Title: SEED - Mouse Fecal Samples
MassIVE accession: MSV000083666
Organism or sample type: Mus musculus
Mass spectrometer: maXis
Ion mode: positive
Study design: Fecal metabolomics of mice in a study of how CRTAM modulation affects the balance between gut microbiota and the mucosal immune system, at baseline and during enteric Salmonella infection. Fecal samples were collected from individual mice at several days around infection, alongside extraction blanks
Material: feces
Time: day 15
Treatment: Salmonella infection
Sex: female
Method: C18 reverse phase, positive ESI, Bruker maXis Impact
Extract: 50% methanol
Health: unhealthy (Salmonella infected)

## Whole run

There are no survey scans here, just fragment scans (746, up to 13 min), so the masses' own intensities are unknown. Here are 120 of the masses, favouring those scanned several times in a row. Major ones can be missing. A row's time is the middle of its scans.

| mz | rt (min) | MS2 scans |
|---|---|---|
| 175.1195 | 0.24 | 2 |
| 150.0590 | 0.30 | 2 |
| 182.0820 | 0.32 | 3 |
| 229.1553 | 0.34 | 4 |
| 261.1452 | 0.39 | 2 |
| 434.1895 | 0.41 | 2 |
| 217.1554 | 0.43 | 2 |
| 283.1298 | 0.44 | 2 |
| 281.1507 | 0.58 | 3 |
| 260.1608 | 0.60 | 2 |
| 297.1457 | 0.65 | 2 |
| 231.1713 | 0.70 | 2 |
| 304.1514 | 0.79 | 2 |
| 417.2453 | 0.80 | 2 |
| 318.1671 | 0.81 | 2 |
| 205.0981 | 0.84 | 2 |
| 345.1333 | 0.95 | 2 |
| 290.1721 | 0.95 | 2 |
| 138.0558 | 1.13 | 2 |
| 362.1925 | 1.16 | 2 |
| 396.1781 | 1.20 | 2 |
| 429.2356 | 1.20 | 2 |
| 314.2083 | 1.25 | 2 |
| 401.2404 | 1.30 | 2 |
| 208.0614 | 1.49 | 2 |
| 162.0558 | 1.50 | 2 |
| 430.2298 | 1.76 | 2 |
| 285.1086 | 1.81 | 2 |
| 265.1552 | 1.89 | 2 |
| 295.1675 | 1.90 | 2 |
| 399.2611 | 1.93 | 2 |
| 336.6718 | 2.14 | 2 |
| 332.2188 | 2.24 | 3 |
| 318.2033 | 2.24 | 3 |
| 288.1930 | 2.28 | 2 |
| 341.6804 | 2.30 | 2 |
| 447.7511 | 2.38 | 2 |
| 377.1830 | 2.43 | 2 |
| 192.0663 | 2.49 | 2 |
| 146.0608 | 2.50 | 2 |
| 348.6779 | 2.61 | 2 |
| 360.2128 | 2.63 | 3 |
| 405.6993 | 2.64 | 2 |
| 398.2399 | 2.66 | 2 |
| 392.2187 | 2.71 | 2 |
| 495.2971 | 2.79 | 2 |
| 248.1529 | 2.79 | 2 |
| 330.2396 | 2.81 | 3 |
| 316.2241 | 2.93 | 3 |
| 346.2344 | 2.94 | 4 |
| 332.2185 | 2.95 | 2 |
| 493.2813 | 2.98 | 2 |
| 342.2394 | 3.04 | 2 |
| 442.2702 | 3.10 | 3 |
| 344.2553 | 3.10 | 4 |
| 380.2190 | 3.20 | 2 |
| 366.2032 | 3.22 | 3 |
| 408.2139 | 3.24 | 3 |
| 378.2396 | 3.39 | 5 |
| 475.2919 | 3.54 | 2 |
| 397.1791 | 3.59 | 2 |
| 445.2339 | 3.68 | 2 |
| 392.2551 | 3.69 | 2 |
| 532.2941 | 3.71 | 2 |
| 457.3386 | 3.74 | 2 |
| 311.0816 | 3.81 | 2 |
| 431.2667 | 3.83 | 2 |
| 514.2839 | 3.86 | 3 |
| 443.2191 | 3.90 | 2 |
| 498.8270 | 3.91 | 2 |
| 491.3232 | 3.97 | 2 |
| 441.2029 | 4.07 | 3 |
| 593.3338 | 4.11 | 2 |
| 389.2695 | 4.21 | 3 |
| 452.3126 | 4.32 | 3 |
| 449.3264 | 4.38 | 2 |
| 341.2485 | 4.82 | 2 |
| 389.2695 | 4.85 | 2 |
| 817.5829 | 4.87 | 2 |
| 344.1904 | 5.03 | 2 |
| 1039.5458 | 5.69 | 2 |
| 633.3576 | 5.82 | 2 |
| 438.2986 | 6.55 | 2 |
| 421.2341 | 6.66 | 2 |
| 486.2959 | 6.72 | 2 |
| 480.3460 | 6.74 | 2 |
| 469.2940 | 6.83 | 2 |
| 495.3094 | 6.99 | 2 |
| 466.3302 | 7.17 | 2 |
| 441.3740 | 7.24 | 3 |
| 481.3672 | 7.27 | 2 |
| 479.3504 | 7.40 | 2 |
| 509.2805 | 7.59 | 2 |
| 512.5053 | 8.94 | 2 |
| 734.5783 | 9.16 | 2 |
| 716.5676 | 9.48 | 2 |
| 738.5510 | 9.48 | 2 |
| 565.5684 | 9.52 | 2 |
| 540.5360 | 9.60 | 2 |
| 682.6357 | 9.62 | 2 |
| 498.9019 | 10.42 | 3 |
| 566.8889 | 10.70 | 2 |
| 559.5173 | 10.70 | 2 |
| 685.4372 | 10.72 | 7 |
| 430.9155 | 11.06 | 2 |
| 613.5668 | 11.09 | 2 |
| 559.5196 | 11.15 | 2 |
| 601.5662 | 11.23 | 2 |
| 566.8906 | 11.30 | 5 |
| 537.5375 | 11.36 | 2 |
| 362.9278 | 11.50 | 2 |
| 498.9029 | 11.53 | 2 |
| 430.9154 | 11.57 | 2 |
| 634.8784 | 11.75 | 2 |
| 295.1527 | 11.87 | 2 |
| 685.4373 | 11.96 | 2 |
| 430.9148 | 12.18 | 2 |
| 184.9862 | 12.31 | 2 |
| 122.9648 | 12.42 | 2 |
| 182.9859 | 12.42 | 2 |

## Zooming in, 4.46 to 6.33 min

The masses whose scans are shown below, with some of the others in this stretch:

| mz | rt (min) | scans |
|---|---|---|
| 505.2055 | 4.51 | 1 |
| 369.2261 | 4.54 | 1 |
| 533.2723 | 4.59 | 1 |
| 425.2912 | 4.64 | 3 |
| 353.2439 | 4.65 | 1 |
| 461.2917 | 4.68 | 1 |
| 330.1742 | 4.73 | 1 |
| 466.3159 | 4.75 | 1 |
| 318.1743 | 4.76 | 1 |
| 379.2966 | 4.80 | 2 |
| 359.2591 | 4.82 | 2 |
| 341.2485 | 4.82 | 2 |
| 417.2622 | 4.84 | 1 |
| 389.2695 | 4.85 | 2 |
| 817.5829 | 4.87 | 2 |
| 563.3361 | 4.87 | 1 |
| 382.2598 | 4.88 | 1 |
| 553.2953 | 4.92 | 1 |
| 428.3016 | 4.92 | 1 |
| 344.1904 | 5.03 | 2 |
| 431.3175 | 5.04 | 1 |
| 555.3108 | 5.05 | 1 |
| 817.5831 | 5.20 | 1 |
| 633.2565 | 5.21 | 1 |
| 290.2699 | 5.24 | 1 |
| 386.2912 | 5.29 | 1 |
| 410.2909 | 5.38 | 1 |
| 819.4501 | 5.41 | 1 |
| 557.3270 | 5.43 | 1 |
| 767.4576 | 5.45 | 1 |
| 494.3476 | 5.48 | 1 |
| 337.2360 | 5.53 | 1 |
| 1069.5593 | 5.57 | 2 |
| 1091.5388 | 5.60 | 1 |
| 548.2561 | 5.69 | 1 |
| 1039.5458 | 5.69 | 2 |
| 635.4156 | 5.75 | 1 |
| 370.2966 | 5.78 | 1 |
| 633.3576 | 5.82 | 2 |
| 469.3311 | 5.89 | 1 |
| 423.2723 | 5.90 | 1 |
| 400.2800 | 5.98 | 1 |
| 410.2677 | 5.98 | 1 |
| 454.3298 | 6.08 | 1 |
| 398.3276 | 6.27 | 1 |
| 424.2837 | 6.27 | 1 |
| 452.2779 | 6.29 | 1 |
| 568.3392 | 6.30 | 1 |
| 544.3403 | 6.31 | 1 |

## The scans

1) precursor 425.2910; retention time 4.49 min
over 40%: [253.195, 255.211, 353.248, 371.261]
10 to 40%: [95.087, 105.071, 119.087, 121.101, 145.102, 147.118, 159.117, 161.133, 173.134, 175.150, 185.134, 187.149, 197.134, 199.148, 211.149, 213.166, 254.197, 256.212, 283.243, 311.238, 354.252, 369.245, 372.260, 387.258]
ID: Likely formula C24H40O6 ([M+H]+, ion C24H41O6+). Confidence 0.90. Likely class: Steroids and steroid derivatives.
Fragment ions: 95.087 C7H11+; 105.071 C8H9+; 121.101 C9H13+; 145.102 C11H13+; 147.118 C11H15+; 159.117 C12H15+; 161.133 C12H17+; 173.134 C13H17+; 175.150 C13H19+; 185.134 C14H17+; 187.149 C14H19+; 197.134 C15H17+; 211.149 C16H19+; 283.243 C21H31+; 311.238 C22H31O+; 353.248 C24H33O2+; 371.261 C24H35O3+ (loss of 3 H2O)

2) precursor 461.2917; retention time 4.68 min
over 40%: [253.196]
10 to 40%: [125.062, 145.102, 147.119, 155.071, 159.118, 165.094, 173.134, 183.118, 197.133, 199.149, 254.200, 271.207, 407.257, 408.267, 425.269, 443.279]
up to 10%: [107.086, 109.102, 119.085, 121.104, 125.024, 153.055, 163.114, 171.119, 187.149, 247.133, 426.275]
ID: The ion is C27H41O6+. Confidence 0.99. Likely class: Steroids and steroid derivatives.
Fragment ions: 107.086 C8H11+; 109.102 C8H13+; 119.085 C9H11+; 125.024 C6H5O3+; 145.102 C11H13+; 147.119 C11H15+; 153.055 C8H9O3+; 155.071 C8H11O3+; 159.118 C12H15+; 173.134 C13H17+; 183.118 C14H15+; 187.149 C14H19+; 197.133 C15H17+; 199.149 C15H19+; 247.133 C15H19O3+; 253.196 C19H25+; 271.207 C19H27O+; 408.267 C27H36O3+•; 425.269 C27H37O4+ (loss of 2 H2O); 443.279 C27H39O5+ (loss of H2O)

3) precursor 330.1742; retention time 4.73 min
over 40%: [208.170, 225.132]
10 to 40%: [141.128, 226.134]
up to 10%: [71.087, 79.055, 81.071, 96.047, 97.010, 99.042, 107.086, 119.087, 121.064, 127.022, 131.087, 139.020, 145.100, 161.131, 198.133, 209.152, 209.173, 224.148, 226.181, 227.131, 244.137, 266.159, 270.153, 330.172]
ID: Tentative formulas, best first: C16H28NO4S+ 0.47. Low-mass fragments fit 119.087 C9H11+.

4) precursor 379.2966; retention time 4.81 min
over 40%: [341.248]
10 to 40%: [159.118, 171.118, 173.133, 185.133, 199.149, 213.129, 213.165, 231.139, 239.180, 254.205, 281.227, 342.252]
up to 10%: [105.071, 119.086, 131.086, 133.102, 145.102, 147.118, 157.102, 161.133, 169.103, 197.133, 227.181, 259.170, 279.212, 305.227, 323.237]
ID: The ion is C22H39N2O3+. This scan alone may not settle the call. Some main peaks are unassigned, so the spectrum may be mixed.

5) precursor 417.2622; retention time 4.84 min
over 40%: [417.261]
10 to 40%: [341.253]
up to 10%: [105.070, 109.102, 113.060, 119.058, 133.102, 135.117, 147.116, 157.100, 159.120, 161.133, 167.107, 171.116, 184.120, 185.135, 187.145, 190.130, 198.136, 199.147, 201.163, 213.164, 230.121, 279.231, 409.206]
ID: Likely formula C23H38O5 ([M+Na]+, ion C23H38NaO5+).

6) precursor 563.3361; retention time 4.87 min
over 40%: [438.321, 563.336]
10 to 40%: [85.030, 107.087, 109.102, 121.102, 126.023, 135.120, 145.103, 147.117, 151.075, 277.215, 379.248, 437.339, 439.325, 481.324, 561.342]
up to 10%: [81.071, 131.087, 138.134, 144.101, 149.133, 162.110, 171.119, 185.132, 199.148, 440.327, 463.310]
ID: Ion formula probably C27H51N2O8S+. This scan alone may not settle the call. Confidence 0.69.
Fragment ions: 81.071 C6H9+; 85.030 C4H5O2+; 107.087 C8H11+; 109.102 C8H13+; 121.102 C9H13+; 126.023 C2H8NO3S+; 131.087 C10H11+; 145.103 C11H13+; 147.117 C11H15+; 149.133 C11H17+; 171.119 C13H15+; 185.132 C14H17+; 199.148 C15H19+; 277.215 C13H29N2O4+; 437.339 C25H45N2O4+; 563.336 C27H51N2O8S+ (precursor)
Structure candidates for C27H50N2O8S [M+H]+, most likely first: C[N+](C)(C)CC(CC(=O)[O-])OC(=O)CCCCCCCC=CCCCCCCCC(=O)NCCS(=O)(=O)O (in silico): 0.11; not listed: 0.89

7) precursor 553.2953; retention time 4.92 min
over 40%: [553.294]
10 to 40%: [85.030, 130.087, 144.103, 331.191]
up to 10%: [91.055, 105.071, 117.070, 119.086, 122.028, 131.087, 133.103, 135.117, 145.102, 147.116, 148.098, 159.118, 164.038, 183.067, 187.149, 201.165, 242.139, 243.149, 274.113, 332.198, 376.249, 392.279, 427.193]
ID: Low-mass fragments fit 159.118 C12H15+, 148.098 C6H14NO3+, 145.102 C11H13+, 144.103 C7H14NO2+, 135.117 C10H15+, 131.087 C10H11+, 130.087 C6H12NO2+, 119.086 C9H11+, 117.070 C9H9+, 105.071 C8H9+, 91.055 C7H7+, 85.030 C4H5O2+. Possible markers: 91.055 (benzyl or tropylium).

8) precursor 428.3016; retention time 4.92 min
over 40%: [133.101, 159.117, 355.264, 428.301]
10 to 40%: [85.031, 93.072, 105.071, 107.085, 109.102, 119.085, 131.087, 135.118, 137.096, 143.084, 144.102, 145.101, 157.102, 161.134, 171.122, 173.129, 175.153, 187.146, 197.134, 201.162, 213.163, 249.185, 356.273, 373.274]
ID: The ion is C23H42NO6+. This scan alone may not settle the call.

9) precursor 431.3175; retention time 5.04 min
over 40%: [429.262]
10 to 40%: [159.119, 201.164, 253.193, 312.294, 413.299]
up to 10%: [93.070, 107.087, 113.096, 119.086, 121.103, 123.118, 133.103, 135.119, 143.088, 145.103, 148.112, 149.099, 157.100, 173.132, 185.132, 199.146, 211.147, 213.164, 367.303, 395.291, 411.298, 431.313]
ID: Ion formula probably C27H43O4+. Some main peaks are unassigned, so the spectrum may be mixed.

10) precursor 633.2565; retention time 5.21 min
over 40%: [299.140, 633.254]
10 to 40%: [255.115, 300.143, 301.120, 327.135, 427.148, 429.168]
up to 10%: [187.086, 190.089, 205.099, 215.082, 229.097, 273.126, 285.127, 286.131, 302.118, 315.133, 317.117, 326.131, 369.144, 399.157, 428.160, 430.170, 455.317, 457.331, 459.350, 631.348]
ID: Ion formula probably C33H37N4O9+. Confidence 0.66.
Fragment ions: 205.099 C11H13N2O2+; 215.082 C12H11N2O2+; 255.115 C15H15N2O2+; 285.127 C16H17N2O3+; 299.140 C17H19N2O3+; 301.120 C16H17N2O4+; 326.131 C21H16N3O+; 327.135 C18H19N2O4+; 399.157 C21H23N2O6+; 427.148 C17H23N4O9+; 429.168 C22H25N2O7+; 633.254 C33H37N4O9+ (precursor)

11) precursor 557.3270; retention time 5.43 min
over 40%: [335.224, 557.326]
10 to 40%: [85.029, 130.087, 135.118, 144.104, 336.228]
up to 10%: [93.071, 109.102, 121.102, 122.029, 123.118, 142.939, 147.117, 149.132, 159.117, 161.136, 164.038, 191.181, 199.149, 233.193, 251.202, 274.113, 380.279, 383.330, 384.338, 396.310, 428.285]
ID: Low-mass fragments fit 159.117 C12H15+, 147.117 C11H15+, 144.104 C7H14NO2+, 135.118 C10H15+, 123.118 C9H15+, 121.102 C9H13+, 109.102 C8H13+, 93.071 C7H9+, 85.029 C4H5O2+.

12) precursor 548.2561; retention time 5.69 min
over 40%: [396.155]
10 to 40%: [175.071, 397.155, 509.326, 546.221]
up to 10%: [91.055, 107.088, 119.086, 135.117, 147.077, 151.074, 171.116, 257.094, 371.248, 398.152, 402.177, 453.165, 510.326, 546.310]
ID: Low-mass fragments fit 147.077 C5H11N2O3+, 135.117 C10H15+, 119.086 C9H11+, 91.055 C7H7+.

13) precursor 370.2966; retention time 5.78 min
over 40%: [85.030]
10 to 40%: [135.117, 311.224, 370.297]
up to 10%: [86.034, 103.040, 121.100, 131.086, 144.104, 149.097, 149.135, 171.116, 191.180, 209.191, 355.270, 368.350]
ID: A weak lead: CAR 14:1, C21H40NO4, [M]+. Confidence 0.57.
Fragment ions: 85.030 C4H5O2+; 103.040 C4H7O3+; 135.117 C10H15+; 209.191 C14H25O+; 311.224 C18H31O4+ (loss of C3H9N); 370.297 C21H40NO4+ (precursor)

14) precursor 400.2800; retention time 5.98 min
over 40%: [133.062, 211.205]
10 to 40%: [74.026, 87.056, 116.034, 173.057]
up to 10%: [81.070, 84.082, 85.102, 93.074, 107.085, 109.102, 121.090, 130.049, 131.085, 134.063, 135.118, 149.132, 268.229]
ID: [M+H]+ of C20H37N3O5; a weak lead is CCCCCCCCCCCCCC(=O)NCC(=O)NC(CC(N)=O)C(=O)O or something close to it. Confidence 0.64.
Fragment ions: 81.070 C6H9+; 84.082 C5H10N+; 85.102 C6H13+; 87.056 C3H7N2O+; 109.102 C8H13+; 116.034 C4H6NO3+; 131.085 C10H11+; 133.062 C4H9N2O3+; 135.118 C10H15+; 173.057 C6H9N2O4+; 268.229 C16H30NO2+

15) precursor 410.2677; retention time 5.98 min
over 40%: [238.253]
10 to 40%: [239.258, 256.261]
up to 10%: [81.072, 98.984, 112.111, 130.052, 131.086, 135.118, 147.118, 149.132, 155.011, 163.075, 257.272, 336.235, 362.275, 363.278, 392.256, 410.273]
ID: Probably LPE O-14:1, C19H40NO6P, as [M+H]+. Confidence 0.89.
Fragment ions: 130.052 C5H8NO3+; 131.086 C10H11+; 135.118 C10H15+; 147.118 C11H15+; 149.132 C11H17+; 155.011 C3H8O5P+; 163.075 C10H11O2+; 238.253 C16H32N+; 392.256 C19H39NO5P+ (loss of H2O); 410.273 C19H41NO6P+ (precursor)

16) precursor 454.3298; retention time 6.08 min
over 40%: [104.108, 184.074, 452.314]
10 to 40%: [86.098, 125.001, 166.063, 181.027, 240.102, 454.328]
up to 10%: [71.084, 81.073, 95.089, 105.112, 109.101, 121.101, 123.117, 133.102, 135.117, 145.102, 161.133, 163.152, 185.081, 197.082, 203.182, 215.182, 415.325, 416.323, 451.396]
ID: Probably LPC O-14:0, C22H48NO6P, as [M+H]+. Confidence 0.77.
Fragment ions: 104.108 C5H14NO+; 109.101 C8H13+; 121.101 C9H13+; 123.117 C9H15+; 125.001 C2H6O4P+; 145.102 C11H13+; 161.133 C12H17+; 166.063 C5H13NO3P+; 181.027 C5H10O5P+; 184.074 C5H15NO4P+; 240.102 C8H19NO5P+; 454.328 C22H49NO6P+ (precursor)

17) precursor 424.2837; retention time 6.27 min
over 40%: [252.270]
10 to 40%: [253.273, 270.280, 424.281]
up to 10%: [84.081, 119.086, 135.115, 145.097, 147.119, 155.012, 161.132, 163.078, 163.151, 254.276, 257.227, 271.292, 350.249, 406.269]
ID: Likely formula C20H42NO6P ([M+H]+, ion C20H43NO6P+). Confidence 0.88.
Fragment ions: 84.081 C5H10N+; 155.012 C3H8O5P+; 252.270 C17H34N+; 270.280 C17H36NO+; 424.281 C20H43NO6P+ (precursor)

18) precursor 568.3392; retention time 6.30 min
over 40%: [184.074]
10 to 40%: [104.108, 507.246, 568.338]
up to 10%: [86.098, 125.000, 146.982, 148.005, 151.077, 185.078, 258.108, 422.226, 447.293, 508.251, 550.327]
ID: Probably LPC 22:6, C30H50NO7P, as [M+H]+. Confidence 0.82.
Fragment ions: 104.108 C5H14NO+; 125.000 C2H6O4P+; 184.074 C5H15NO4P+; 568.338 C30H51NO7P+ (precursor)

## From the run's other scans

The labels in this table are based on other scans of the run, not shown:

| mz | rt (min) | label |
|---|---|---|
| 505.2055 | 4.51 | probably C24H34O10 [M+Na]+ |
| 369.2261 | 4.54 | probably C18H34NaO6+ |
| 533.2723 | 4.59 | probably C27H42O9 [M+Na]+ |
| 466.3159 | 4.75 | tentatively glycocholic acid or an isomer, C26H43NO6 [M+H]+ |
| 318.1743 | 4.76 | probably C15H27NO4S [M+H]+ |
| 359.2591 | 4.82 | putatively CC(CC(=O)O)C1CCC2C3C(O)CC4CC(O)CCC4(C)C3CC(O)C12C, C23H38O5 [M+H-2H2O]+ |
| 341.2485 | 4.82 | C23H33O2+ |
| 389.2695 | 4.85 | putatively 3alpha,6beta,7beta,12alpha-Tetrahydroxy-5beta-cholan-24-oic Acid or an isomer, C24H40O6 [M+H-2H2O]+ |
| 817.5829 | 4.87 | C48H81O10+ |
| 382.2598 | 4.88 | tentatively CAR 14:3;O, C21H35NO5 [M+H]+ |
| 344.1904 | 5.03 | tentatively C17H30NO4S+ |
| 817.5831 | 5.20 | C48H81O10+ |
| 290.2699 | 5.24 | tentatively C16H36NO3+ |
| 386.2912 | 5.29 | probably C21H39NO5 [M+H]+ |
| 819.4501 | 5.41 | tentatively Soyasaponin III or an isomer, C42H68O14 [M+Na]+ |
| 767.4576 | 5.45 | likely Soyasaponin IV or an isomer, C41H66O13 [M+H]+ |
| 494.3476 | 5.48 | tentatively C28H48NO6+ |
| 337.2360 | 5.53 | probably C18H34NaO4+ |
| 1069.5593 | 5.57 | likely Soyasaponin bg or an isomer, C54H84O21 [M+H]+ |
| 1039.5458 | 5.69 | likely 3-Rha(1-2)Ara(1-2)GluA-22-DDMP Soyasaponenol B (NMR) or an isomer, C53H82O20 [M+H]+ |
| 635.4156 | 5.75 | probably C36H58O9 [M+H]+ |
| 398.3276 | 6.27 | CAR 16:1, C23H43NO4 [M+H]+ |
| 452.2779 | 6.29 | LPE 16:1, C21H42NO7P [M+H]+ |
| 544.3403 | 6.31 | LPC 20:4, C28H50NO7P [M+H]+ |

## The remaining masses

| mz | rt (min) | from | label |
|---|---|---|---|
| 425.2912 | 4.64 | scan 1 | probably C24H40O6 [M+H]+ |
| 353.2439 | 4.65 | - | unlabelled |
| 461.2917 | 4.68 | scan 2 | C27H41O6+ |
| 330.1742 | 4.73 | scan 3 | unlabelled |
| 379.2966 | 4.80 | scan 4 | probably C22H39N2O3+ (the spectrum may be mixed) |
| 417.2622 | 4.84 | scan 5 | probably C23H38O5 [M+Na]+ |
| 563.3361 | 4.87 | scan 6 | tentatively C27H51N2O8S+ |
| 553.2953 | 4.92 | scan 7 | unlabelled |
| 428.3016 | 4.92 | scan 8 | probably C23H42NO6+ |
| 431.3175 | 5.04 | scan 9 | tentatively C27H43O4+ (the spectrum may be mixed) |
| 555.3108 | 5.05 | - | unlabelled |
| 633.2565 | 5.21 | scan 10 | tentatively C33H37N4O9+ |
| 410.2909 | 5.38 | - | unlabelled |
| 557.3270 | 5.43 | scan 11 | unlabelled |
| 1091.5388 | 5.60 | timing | probably [M+Na]+ of the molecule that gives 1069.5593 (likely Soyasaponin bg or an isomer) |
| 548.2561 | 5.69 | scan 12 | unlabelled |
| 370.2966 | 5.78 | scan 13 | tentatively CAR 14:1, C21H40NO4 [M]+ |
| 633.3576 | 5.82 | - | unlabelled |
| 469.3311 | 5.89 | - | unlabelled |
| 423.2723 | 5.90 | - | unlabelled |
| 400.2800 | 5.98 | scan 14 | tentatively CCCCCCCCCCCCCC(=O)NCC(=O)NC(CC(N)=O)C(=O)O or an isomer, C20H37N3O5 [M+H]+ |
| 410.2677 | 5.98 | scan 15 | likely LPE O-14:1, C19H40NO6P [M+H]+ |
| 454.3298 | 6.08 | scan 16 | likely LPC O-14:0, C22H48NO6P [M+H]+ |
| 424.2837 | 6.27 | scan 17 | probably C20H42NO6P [M+H]+ |
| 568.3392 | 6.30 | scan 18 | likely LPC 22:6, C30H50NO7P [M+H]+ |

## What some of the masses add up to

- At 5.57 min, 2 masses probably come from one molecule, likely Soyasaponin bg or an isomer (C54H84O21): 1069.5593 [M+H]+ and 1091.5388 [M+Na]+.